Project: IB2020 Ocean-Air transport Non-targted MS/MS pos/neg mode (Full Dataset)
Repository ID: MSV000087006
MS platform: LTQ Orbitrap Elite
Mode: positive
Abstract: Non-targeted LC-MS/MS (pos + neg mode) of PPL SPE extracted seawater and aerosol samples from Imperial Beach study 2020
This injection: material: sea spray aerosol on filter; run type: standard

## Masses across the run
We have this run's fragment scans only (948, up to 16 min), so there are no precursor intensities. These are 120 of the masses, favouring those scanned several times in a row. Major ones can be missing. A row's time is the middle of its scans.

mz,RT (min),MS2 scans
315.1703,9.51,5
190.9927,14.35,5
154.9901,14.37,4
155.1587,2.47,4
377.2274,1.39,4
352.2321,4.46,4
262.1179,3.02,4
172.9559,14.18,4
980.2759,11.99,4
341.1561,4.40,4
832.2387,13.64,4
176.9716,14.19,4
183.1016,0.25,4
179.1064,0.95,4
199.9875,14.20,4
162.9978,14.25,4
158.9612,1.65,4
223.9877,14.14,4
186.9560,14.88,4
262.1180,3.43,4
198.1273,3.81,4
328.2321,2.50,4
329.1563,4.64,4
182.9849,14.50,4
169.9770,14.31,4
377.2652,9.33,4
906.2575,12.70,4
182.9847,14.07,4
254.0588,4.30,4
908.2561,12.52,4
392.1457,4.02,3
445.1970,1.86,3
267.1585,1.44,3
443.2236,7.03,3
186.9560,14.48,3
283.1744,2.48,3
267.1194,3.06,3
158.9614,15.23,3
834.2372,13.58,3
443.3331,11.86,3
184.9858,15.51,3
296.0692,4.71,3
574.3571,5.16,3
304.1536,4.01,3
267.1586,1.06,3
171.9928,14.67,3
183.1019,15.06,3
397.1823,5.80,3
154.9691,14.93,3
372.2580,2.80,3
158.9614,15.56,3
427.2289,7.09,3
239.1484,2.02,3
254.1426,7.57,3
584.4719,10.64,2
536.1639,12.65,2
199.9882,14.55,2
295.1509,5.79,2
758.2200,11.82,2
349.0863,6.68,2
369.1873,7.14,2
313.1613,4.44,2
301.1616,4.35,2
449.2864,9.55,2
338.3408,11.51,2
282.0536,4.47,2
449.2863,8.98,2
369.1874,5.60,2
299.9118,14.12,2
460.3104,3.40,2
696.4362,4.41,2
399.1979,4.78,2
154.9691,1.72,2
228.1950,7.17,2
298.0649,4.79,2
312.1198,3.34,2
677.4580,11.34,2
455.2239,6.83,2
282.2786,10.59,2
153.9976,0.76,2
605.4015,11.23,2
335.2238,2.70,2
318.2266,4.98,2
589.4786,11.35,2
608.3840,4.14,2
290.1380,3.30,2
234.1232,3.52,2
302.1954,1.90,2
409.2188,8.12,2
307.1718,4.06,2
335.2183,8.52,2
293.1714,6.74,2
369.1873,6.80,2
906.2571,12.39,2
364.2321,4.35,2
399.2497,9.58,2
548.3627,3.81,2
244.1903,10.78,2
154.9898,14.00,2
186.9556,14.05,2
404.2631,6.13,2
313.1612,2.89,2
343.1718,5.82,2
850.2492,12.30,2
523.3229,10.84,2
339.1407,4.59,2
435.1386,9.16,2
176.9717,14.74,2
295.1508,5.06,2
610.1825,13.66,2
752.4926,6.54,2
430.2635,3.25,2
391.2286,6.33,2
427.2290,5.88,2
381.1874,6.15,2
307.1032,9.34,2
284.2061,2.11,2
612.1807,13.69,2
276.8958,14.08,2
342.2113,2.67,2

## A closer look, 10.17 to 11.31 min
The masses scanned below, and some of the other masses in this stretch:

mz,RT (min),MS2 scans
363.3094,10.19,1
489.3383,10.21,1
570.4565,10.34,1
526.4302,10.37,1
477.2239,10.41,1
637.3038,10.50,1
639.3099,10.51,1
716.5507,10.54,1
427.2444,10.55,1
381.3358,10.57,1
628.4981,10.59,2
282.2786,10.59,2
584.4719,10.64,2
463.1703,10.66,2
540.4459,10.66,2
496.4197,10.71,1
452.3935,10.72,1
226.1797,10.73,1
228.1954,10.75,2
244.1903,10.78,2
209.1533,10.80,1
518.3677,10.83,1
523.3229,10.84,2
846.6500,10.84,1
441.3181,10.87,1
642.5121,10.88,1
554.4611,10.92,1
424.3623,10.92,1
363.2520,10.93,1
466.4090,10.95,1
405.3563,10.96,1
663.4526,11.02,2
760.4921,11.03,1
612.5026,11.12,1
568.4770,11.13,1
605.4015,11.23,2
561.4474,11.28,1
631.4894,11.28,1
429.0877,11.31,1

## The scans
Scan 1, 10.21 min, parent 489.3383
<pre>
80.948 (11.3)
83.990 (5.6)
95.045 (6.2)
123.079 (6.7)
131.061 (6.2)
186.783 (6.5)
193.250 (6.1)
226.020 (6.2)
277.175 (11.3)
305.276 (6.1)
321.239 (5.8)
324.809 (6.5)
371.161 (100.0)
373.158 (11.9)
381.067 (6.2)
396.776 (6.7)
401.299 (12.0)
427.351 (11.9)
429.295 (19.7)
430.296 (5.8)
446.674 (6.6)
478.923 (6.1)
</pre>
Tentative composition C24H50NaO8+. Another ion of the same compound would help confirm this.

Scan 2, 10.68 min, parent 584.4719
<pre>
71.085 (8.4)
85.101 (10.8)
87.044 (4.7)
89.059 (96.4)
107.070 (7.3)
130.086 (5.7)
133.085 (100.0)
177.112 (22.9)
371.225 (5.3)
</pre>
Tentatively CCCCCCCCCCCCCCOCCOCCOCCOCCOCCOCCOCCOCCO or a related isomer (C30H62O9, [M+NH4]+). Likely class: Organooxygen compounds.
Assigned peaks: 71.085 C5H11+ | 85.101 C6H13+ | 87.044 C4H7O2+ | 89.059 C4H9O2+ | 107.070 C4H11O3+ | 133.085 C6H13O3+ | 177.112 C8H17O4+

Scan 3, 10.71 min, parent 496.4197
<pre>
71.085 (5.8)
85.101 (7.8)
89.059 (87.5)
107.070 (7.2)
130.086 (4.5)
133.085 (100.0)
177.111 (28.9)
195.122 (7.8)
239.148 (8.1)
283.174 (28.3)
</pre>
Likely formula C26H54O7 ([M+NH4]+, ion C26H58NO7+). Likely class: Organooxygen compounds.
Assigned peaks: 71.085 C5H11+ | 85.101 C6H13+ | 107.070 C4H11O3+ | 195.122 C8H19O5+ | 239.148 C10H23O6+ | 283.174 C12H27O7+

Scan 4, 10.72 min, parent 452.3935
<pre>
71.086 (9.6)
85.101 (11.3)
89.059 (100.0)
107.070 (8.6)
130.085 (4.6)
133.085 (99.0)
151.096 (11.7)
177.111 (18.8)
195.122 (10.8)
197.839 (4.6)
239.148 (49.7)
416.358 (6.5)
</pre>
Likely CCCCCCCCCCCCCCOCCOCCOCCOCCOCCO or a close isomer (C24H50O6, [M+NH4]+).
Assigned peaks: 71.086 C5H11+ | 85.101 C6H13+ | 107.070 C4H11O3+ | 151.096 C6H15O4+ | 195.122 C8H19O5+ | 239.148 C10H23O6+

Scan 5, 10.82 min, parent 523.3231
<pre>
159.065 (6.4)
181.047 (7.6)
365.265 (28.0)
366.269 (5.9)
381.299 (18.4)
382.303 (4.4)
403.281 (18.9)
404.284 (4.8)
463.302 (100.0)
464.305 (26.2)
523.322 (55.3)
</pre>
Tentatively 2,3-diacetyloxypropyl 12-acetyloxyoctadecanoate, CCCCCCC(CCCCCCCCCCC(=O)OCC(COC(C)=O)OC(C)=O)OC(C)=O or a related isomer (C27H48O8, [M+Na]+).
Chance of each structure for C27H48O8 [M+Na]+: 2,3-diacetyloxypropyl 12-acetyloxyoctadecanoate, CCCCCCC(CCCCCCCCCCC(=O)OCC(COC(C)=O)OC(C)=O)OC(C)=O 37% | 1,3-diacetyloxypropan-2-yl 12-acetyloxyoctadecanoate, CCCCCCC(CCCCCCCCCCC(=O)OC(COC(C)=O)COC(C)=O)OC(C)=O 7% | CCCCCCCC(CCCCCCCCCC(=O)OCC(COC(C)=O)OC(C)=O)OC(C)=O 6% | 2,3-diacetyloxypropyl 3-acetyloxyoctadecanoate, CCCCCCCCCCCCCCCC(CC(=O)OCC(COC(C)=O)OC(C)=O)OC(C)=O 3% | something else 47%
Assigned peaks: 159.065 C7H11O4+ | 181.047 C7H10NaO4+ | 365.265 C20H38NaO4+ | 381.299 C23H41O4+ | 403.281 C23H40NaO4+ | 463.302 C25H44NaO6+ (loss of C2H4O2) | 523.322 C27H48NaO8+ precursor

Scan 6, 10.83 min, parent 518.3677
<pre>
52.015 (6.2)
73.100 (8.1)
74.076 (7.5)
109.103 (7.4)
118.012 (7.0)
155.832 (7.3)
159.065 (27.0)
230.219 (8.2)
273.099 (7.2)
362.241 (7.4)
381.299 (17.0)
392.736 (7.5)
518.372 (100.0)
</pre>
Comes out with scan 5, and the two masses fit one molecule, C27H48O8, as [M+Na]+ there and [M+NH4]+ here. The ion is then C27H52NO8+.
Assigned peaks: 73.100 C5H13+ | 159.065 C7H11O4+ | 381.299 C23H41O4+ | 518.372 C27H52NO8+ precursor

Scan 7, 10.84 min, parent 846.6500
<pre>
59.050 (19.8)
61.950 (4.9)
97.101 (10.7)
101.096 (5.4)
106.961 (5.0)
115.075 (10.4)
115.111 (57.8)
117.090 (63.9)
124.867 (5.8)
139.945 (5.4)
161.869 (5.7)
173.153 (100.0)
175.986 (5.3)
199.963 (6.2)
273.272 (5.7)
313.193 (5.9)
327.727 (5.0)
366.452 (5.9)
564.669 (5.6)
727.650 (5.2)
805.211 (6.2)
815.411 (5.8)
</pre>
Likely formula C43H88O14 ([M+NH4]+, ion C43H92NO14+). Likely class: Organooxygen compounds.
Chance of each structure for C43H88O14 [M+NH4]+: CCCCOCC(C)OCC(C)OCC(C)OCC(C)OCC(C)OCC(C)OCC(C)OCC(C)OCC(C)OCC(C)OCC(C)OCC(C)OCC(C)O (in silico) 17% | CCCCOC(C)COC(C)COC(C)COC(C)COC(C)COC(C)COC(C)COC(C)COC(C)COC(C)COC(C)COC(C)COC(C)CO 9% | something else 74%
Assigned peaks: 59.050 C3H7O+ | 97.101 C7H13+ | 101.096 C6H13O+ | 115.075 C6H11O2+ | 115.111 C7H15O+ | 117.090 C6H13O2+ | 173.153 C10H21O2+

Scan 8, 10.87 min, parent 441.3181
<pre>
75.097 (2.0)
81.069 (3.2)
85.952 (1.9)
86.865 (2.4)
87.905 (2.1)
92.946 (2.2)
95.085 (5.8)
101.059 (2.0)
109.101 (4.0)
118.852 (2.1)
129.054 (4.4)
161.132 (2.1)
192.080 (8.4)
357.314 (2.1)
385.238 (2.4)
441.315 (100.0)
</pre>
Fragments with one fitting formula: 161.132 C12H17+, 129.054 C6H9O3+, 109.101 C8H13+, 95.085 C7H11+, 81.069 C6H9+. No confident formula. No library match.

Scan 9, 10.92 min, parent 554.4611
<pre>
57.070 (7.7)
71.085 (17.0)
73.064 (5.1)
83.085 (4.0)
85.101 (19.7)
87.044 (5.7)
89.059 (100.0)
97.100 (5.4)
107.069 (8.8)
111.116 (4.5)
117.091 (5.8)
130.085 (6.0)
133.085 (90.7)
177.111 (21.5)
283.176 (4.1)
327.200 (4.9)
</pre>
Tentatively CCCCCCCCCCCCCCCOCCOCCOCCOCCOCCOCCOCCO or a related isomer (C29H60O8, [M+NH4]+). Likely class: Organooxygen compounds.
Assigned peaks: 57.070 C4H9+ | 71.085 C5H11+ | 73.064 C4H9O+ | 83.085 C6H11+ | 85.101 C6H13+ | 87.044 C4H7O2+ | 97.100 C7H13+ | 107.069 C4H11O3+ | 111.116 C8H15+ | 117.091 C6H13O2+ | 327.200 C14H31O8+

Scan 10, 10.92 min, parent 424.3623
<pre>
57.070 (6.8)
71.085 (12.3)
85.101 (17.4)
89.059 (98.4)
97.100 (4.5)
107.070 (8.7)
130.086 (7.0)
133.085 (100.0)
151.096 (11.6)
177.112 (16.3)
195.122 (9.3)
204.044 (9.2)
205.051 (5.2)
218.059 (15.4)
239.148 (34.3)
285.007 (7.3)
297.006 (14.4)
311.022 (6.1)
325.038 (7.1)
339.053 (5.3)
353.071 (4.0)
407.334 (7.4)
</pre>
Likely Laureth-5, CCCCCCCCCCCCOCCOCCOCCOCCOCCO or a close isomer (C22H46O6, [M+NH4]+). Likely class: Organooxygen compounds.
Assigned peaks: 57.070 C4H9+ | 71.085 C5H11+ | 85.101 C6H13+ | 97.100 C7H13+ | 107.070 C4H11O3+ | 151.096 C6H15O4+ | 195.122 C8H19O5+ | 239.148 C10H23O6+ | 407.334 C22H47O6+ (loss of NH3)

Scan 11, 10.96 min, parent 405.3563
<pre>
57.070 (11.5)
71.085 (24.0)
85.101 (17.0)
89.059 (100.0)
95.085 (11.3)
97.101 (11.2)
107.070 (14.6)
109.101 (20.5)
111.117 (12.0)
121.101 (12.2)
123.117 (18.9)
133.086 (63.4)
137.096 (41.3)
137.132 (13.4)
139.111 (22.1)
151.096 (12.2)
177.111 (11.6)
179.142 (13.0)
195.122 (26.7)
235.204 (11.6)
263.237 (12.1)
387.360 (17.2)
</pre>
Tentatively 2-[2-[2-(2-pentadecoxyethoxy)ethoxy]ethoxy]ethanol, CCCCCCCCCCCCCCCOCCOCCOCCOCCO or a related isomer (C23H48O5, [M+H]+). Likely class: Organooxygen compounds. This scan alone may not settle the call.
Assigned peaks: 57.070 C4H9+ | 71.085 C5H11+ | 85.101 C6H13+ | 95.085 C7H11+ | 97.101 C7H13+ | 107.070 C4H11O3+ | 109.101 C8H13+ | 111.117 C8H15+ | 121.101 C9H13+ | 123.117 C9H15+ | 137.096 C9H13O+ | 137.132 C10H17+ | 139.111 C9H15O+ | 151.096 C6H15O4+ | 179.142 C12H19O+ | 195.122 C8H19O5+

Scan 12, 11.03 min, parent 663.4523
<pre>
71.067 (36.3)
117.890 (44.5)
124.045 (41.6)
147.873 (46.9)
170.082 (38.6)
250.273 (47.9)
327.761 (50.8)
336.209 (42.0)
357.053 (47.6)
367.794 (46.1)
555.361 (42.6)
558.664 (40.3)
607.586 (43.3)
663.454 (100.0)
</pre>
Tentative composition C42H64O4P+. This scan alone may not settle the call.

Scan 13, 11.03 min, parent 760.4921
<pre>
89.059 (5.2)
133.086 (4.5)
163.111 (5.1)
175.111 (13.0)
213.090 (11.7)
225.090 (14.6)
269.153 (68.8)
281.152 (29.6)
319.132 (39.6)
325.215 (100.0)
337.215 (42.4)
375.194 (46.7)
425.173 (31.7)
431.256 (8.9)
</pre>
Fragments with one fitting formula: 163.111 C11H15O+, 89.059 C4H9O2+. No confident formula. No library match.

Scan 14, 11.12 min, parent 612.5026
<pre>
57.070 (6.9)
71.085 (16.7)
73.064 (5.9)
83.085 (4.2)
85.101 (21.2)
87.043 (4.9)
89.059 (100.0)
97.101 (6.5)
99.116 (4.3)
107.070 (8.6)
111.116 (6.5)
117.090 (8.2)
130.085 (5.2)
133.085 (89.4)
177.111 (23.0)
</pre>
Tentatively CCCCCCCCCCCCCCCCOCCOCCOCCOCCOCCOCCOCCOCCO or a related isomer (C32H66O9, [M+NH4]+).
Assigned peaks: 57.070 C4H9+ | 71.085 C5H11+ | 73.064 C4H9O+ | 83.085 C6H11+ | 85.101 C6H13+ | 87.043 C4H7O2+ | 97.101 C7H13+ | 99.116 C7H15+ | 107.070 C4H11O3+ | 111.116 C8H15+ | 117.090 C6H13O2+

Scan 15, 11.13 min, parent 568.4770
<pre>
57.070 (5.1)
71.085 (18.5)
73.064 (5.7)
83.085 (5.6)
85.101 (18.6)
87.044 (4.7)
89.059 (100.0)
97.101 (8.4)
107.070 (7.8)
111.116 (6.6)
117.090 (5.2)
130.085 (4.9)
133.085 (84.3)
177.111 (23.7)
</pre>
Tentatively CCCCCCCCCCCCCCCCOCCOCCOCCOCCOCCOCCOCCO or a related isomer (C30H62O8, [M+NH4]+). Likely class: Organooxygen compounds.
Assigned peaks: 57.070 C4H9+ | 71.085 C5H11+ | 73.064 C4H9O+ | 83.085 C6H11+ | 85.101 C6H13+ | 87.044 C4H7O2+ | 97.101 C7H13+ | 107.070 C4H11O3+ | 111.116 C8H15+ | 117.090 C6H13O2+

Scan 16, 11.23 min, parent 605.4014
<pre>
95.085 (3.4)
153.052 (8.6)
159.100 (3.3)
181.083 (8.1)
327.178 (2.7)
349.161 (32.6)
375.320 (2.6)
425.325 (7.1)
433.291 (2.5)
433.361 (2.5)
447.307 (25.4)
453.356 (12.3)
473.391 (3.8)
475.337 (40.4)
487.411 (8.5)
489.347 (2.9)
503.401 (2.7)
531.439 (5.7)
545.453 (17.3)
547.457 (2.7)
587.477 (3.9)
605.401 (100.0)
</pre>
Tentative composition C33H58NaO8+.
Assigned peaks: 95.085 C7H11+ | 153.052 C6H10NaO3+ | 181.083 C8H14NaO3+ | 327.178 C17H27O6+ | 349.161 C17H26NaO6+ | 425.325 C25H45O5+ | 433.291 C24H42NaO5+ | 447.307 C25H44NaO5+ | 453.356 C27H49O5+ | 475.337 C27H48NaO5+ | 605.401 C33H58NaO8+ precursor

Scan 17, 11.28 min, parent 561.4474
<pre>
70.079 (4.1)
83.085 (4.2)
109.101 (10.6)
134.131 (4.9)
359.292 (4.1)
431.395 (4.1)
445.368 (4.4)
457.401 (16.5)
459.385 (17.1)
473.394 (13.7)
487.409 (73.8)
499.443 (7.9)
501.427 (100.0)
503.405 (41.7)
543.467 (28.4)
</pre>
Tentative composition C33H62NaO5+.
Assigned peaks: 83.085 C6H11+ | 109.101 C8H13+ | 457.401 C29H54NaO2+ | 473.394 C29H54NaO3+ (loss of C4H8O2) | 487.409 C30H56NaO3+ (loss of C3H6O2) | 501.427 C31H58NaO3+ (loss of C2H4O2) | 503.405 C30H56NaO4+ (loss of C3H6O)

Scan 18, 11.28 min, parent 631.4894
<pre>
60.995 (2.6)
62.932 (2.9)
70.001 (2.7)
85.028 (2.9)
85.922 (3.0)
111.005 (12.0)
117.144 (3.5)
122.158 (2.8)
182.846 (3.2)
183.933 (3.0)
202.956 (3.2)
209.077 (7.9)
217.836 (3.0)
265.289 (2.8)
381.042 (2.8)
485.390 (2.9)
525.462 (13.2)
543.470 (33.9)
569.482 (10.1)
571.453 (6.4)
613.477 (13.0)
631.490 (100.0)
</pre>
Tentative composition C37H68NaO6+. This scan alone may not settle the call.

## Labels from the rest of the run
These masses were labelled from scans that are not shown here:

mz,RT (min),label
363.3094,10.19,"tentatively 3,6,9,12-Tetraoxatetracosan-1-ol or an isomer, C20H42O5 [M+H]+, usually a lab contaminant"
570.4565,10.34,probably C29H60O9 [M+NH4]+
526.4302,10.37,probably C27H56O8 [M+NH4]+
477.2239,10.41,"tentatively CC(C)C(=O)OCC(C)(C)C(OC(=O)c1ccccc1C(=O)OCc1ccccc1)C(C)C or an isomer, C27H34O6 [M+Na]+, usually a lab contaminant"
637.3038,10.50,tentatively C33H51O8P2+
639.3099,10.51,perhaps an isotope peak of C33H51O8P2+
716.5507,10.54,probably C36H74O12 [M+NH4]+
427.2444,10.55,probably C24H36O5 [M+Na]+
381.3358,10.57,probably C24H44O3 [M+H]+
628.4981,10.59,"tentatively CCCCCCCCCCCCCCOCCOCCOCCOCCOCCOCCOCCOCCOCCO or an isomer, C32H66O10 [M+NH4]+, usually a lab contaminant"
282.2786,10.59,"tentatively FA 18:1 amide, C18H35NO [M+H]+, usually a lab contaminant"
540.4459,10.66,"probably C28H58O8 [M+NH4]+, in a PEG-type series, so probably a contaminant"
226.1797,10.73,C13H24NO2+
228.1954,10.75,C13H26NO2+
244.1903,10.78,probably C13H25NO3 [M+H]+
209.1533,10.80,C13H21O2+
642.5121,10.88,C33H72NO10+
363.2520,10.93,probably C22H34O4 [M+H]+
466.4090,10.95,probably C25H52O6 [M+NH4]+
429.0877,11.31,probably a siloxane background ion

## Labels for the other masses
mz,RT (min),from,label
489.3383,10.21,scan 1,tentatively C24H50NaO8+
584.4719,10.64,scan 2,"tentatively CCCCCCCCCCCCCCOCCOCCOCCOCCOCCOCCOCCOCCO or an isomer, C30H62O9 [M+NH4]+, usually a lab contaminant"
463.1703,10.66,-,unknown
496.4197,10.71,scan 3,"probably C26H54O7 [M+NH4]+, in a PEG-type series, so probably a contaminant"
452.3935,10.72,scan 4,"likely CCCCCCCCCCCCCCOCCOCCOCCOCCOCCO or an isomer, C24H50O6 [M+NH4]+, usually a lab contaminant"
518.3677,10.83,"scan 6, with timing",probably [M+NH4]+ of the molecule that gives 523.3229 (C27H48O8)
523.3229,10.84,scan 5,"tentatively 2,3-diacetyloxypropyl 12-acetyloxyoctadecanoate or an isomer, C27H48O8 [M+Na]+"
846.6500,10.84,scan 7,probably C43H88O14 [M+NH4]+
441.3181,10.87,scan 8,unknown
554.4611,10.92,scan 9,"tentatively CCCCCCCCCCCCCCCOCCOCCOCCOCCOCCOCCOCCO or an isomer, C29H60O8 [M+NH4]+, usually a lab contaminant"
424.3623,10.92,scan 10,"likely Laureth-5 or an isomer, C22H46O6 [M+NH4]+, usually a lab contaminant"
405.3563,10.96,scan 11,"tentatively 2-[2-[2-(2-pentadecoxyethoxy)ethoxy]ethoxy]ethanol or an isomer, C23H48O5 [M+H]+, usually a lab contaminant"
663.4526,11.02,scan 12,tentatively C42H64O4P+
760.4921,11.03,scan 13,unknown
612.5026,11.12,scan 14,"tentatively CCCCCCCCCCCCCCCCOCCOCCOCCOCCOCCOCCOCCOCCO or an isomer, C32H66O9 [M+NH4]+, usually a lab contaminant"
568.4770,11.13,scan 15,"tentatively CCCCCCCCCCCCCCCCOCCOCCOCCOCCOCCOCCOCCO or an isomer, C30H62O8 [M+NH4]+, usually a lab contaminant"
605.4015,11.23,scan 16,tentatively C33H58NaO8+
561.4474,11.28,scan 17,tentatively C33H62NaO5+
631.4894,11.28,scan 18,tentatively C37H68NaO6+

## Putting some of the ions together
- At 10.84 min, 2 masses probably come from one molecule, tentatively 2,3-diacetyloxypropyl 12-acetyloxyoctadecanoate or an isomer (C27H48O8): 523.3229 [M+Na]+ and 518.3677 [M+NH4]+.